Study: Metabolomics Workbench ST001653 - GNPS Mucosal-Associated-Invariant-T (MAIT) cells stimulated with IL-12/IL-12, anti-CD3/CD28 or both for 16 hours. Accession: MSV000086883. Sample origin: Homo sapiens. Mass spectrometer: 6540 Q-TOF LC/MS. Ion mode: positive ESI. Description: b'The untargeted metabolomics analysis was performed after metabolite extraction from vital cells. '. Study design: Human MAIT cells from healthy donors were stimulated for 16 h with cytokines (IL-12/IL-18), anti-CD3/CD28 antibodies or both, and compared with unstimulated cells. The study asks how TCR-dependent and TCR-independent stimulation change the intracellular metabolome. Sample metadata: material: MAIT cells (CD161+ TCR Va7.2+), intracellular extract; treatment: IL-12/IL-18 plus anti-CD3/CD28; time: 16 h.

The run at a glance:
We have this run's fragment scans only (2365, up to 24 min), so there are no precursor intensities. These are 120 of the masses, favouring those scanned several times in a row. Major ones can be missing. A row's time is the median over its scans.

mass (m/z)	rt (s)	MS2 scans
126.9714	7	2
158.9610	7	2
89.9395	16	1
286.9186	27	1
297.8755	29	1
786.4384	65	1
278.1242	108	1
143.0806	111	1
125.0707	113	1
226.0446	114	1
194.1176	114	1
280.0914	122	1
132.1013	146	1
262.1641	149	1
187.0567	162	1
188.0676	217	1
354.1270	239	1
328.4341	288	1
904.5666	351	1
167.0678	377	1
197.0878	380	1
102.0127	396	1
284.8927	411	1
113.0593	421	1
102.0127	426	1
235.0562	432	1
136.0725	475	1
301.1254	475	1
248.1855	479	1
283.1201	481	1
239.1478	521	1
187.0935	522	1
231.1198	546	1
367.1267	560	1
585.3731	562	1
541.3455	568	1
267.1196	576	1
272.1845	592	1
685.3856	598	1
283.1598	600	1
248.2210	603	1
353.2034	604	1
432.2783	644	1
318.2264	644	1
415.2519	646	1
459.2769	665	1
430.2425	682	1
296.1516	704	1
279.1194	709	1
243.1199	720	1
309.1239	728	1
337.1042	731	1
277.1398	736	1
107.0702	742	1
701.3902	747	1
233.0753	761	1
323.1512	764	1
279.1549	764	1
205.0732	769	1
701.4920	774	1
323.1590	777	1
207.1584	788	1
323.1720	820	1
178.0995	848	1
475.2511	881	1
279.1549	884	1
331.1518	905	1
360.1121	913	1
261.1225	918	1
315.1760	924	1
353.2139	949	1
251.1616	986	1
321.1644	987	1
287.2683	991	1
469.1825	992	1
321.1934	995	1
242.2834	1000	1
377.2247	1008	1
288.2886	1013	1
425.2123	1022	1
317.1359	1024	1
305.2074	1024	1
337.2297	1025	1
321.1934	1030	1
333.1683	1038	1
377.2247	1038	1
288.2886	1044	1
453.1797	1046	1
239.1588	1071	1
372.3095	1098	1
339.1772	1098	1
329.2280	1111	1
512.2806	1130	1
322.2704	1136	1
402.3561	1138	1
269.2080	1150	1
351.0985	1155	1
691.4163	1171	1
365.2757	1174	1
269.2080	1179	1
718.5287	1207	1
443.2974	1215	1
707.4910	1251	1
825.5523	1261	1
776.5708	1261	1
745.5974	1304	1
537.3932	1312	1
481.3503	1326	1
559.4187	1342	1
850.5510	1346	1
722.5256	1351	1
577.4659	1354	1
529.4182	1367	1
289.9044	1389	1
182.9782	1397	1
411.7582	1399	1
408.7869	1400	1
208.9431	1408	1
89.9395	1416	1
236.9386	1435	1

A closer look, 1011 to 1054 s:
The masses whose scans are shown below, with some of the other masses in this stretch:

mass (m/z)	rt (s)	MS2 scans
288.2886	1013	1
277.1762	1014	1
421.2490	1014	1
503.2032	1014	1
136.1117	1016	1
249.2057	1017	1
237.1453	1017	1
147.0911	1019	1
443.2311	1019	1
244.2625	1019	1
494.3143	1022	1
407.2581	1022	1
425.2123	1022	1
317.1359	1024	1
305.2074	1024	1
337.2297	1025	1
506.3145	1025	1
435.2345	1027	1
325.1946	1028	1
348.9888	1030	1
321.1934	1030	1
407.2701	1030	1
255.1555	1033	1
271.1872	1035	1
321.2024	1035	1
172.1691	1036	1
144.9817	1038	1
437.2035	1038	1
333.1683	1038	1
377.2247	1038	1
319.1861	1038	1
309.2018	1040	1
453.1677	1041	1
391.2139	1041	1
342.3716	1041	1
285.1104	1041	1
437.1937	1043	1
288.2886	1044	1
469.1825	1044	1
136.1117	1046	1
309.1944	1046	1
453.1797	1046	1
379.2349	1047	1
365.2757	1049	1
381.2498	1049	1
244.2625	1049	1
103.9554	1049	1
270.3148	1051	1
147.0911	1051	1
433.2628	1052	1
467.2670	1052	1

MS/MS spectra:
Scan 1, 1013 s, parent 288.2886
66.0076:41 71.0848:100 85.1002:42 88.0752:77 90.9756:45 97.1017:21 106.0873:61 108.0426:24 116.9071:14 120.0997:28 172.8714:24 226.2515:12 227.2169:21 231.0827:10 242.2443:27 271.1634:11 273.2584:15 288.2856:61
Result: Not annotated.

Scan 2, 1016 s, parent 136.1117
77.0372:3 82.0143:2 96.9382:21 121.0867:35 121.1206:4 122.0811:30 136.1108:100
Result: Tentative composition C9H14N+.

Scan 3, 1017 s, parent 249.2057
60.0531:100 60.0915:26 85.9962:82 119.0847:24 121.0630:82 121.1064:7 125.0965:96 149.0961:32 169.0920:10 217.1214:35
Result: Not annotated.

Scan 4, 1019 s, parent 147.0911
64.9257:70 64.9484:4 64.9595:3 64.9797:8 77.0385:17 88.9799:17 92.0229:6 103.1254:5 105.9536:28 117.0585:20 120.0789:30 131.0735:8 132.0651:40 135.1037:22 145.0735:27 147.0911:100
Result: Tentative composition C9H11N2+. Much of the strong signal is not assigned to this ion.

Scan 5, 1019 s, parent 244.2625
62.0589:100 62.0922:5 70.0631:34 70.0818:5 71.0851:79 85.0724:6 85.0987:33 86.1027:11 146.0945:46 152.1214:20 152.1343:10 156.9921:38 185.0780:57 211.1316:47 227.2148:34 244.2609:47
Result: Tentative composition C15H34NO+. A better scan would help confirm this. Much of the strong signal is not assigned to this ion.

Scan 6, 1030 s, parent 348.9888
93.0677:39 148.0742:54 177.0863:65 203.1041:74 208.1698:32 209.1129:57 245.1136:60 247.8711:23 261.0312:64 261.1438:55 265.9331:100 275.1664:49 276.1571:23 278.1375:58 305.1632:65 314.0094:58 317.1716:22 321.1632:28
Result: Tentative composition C9H18Cl3NaO4P+. Another ion of the same compound would help confirm this. Much of the strong signal is not assigned to this ion.

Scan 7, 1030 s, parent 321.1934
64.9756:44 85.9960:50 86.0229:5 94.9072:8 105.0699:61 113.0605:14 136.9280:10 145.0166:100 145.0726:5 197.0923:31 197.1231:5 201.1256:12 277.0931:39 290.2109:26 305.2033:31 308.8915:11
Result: No annotation.

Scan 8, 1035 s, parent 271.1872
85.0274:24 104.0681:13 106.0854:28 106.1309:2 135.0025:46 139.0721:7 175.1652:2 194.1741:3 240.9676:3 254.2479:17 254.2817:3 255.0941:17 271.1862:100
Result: Unknown.

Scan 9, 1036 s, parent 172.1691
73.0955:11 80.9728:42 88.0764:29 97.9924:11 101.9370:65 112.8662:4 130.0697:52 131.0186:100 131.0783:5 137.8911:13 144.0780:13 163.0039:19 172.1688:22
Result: Tentative composition C10H22NO+. A better scan would help confirm this. Much of the strong signal is not assigned to this ion.

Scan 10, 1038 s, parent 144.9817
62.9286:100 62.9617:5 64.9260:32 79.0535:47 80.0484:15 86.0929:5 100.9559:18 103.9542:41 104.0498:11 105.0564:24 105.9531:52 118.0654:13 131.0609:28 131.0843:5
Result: Reads as inorganic or metal-containing ion.

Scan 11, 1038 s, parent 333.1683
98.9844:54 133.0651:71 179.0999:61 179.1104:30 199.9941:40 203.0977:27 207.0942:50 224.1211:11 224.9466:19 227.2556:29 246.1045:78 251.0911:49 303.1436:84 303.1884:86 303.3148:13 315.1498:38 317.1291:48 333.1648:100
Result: Tentative composition C17H26NaO5+. A better scan would help confirm this. Much of the strong signal is not assigned to this ion.

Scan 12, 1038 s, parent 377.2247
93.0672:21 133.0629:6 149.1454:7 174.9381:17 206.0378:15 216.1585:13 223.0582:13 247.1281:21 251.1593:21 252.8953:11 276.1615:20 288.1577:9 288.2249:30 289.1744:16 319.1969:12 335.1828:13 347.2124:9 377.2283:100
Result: Unknown.

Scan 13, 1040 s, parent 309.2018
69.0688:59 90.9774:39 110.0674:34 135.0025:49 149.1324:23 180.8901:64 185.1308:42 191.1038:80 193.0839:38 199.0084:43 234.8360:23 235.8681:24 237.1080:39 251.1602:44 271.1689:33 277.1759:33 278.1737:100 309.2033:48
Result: Losses from the precursor: CH4O to 277.1759.

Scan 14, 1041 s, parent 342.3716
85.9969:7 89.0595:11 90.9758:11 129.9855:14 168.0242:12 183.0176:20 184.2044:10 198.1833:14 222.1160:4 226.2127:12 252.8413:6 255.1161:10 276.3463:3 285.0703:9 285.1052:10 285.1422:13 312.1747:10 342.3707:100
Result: Tentative composition C22H48NO+. A better scan would help confirm this. Much of the strong signal is not assigned to this ion.

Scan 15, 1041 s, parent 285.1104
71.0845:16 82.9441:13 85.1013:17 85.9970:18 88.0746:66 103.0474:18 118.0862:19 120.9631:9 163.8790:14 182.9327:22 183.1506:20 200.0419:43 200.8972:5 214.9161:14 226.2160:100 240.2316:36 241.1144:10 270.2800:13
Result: Not annotated.

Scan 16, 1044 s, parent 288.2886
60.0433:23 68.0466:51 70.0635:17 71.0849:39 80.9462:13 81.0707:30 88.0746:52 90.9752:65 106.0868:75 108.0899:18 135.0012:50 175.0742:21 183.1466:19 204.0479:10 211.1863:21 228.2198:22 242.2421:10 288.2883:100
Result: Tentative composition C17H38NO2+.

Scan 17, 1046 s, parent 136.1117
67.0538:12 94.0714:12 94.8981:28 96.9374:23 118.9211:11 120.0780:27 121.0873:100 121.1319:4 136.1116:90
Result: Tentative composition C9H14N+.

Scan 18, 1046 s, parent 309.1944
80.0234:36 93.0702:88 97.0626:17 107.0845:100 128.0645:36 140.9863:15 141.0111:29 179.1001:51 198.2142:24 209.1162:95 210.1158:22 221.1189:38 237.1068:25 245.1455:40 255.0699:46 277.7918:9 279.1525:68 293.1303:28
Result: Unassigned.

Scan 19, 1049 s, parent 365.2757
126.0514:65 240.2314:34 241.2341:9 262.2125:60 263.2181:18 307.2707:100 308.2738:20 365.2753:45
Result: [M+Na]+ of C19H38N2O3; probably Lauramidopropyl betaine, CCCCCCCCCCCC(=O)NCCC[N+](C)(C)CC(=O)[O-] or a near isomer. Another ion of the same compound would help confirm this.
Assigned peaks: 240.2314: C15H30NO+ loss of C4H8NNaO2; 262.2125: C15H29NNaO+ loss of C4H9NO2; 307.2707: C17H36N2NaO+ loss of C2H2O2; 365.2753: precursor

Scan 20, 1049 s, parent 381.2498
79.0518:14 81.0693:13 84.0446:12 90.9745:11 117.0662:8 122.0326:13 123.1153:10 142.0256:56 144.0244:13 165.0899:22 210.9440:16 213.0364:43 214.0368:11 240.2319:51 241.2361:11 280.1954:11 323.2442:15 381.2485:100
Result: Appears at about the same time as scan 19, and together they fit one molecule, C19H38N2O3, as [M+Na]+ there and [M+K]+ here. Going by this scan only: Losses from the precursor: C2H8NO4P to 240.2319.

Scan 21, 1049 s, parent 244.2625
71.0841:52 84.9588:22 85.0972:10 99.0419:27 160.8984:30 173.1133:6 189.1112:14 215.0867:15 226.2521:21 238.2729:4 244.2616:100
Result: The ion is C15H34NO+. A better scan would help confirm this.

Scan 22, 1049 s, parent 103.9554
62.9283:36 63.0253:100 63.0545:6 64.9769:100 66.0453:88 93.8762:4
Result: Reads as inorganic or metal-containing ion. A better scan would help confirm this.

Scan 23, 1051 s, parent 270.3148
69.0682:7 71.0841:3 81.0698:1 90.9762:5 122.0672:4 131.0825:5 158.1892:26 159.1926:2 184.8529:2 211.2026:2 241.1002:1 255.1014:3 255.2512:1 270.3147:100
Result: Tentative composition C18H40N+.

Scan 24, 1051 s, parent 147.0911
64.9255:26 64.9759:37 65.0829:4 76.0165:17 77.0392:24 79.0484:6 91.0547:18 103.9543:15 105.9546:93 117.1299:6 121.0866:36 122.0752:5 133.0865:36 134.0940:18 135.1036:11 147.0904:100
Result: Tentative composition C9H11N2+. A better scan would help confirm this. Much of the strong signal is not assigned to this ion.

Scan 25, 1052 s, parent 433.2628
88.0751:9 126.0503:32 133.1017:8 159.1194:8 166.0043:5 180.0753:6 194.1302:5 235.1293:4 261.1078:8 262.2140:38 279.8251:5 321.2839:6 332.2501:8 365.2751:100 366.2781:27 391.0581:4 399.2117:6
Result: No annotation.

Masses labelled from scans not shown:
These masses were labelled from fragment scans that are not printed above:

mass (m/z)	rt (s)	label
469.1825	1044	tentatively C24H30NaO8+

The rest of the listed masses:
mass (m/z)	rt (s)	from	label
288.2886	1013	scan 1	unassigned
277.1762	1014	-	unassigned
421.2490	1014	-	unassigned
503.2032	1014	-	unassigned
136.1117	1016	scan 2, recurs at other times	tentatively C9H14N+ (perhaps background, or a peak's tail)
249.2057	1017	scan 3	unassigned
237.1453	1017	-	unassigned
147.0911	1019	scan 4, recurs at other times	tentatively C9H11N2+ (the spectrum may be mixed) (perhaps background, or a peak's tail)
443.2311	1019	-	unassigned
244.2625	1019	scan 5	tentatively C15H34NO+ (the spectrum may be mixed)
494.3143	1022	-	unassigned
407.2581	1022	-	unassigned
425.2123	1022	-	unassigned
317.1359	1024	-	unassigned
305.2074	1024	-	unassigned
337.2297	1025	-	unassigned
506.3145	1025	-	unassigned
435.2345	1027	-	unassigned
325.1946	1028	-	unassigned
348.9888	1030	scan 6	tentatively C9H18Cl3NaO4P+ (the spectrum may be mixed)
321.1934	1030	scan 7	unassigned
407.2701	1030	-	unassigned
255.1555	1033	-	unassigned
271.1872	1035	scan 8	unassigned
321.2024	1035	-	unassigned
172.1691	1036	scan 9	tentatively C10H22NO+ (the spectrum may be mixed)
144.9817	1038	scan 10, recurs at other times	probably an inorganic or metal-containing ion (perhaps background, or a peak's tail)
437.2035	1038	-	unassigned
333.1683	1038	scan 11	tentatively C17H26NaO5+ (the spectrum may be mixed)
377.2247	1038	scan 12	unassigned
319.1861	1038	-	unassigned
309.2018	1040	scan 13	unassigned
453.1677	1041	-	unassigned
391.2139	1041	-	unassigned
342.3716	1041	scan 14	tentatively C22H48NO+ (the spectrum may be mixed)
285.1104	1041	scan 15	unassigned
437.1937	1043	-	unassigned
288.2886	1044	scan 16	tentatively C17H38NO2+
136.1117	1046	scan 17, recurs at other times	tentatively C9H14N+ (perhaps background, or a peak's tail)
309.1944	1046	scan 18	unassigned
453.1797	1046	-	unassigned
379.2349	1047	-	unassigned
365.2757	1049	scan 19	likely Lauramidopropyl betaine or an isomer, C19H38N2O3 [M+Na]+, usually a lab contaminant
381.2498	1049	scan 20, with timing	probably [M+K]+ of the molecule that gives 365.2757 (likely Lauramidopropyl betaine or an isomer), usually a lab contaminant
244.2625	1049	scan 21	probably C15H34NO+
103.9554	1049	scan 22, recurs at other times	probably an inorganic or metal-containing ion (perhaps background, or a peak's tail)
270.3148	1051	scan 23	tentatively C18H40N+
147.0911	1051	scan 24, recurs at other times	tentatively C9H11N2+ (the spectrum may be mixed) (perhaps background, or a peak's tail)
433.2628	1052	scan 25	unassigned
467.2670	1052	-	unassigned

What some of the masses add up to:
- At 1049 s, 2 masses probably come from one molecule, likely Lauramidopropyl betaine or an isomer (C19H38N2O3), usually a lab contaminant: 365.2757 [M+Na]+ and 381.2498 [M+K]+.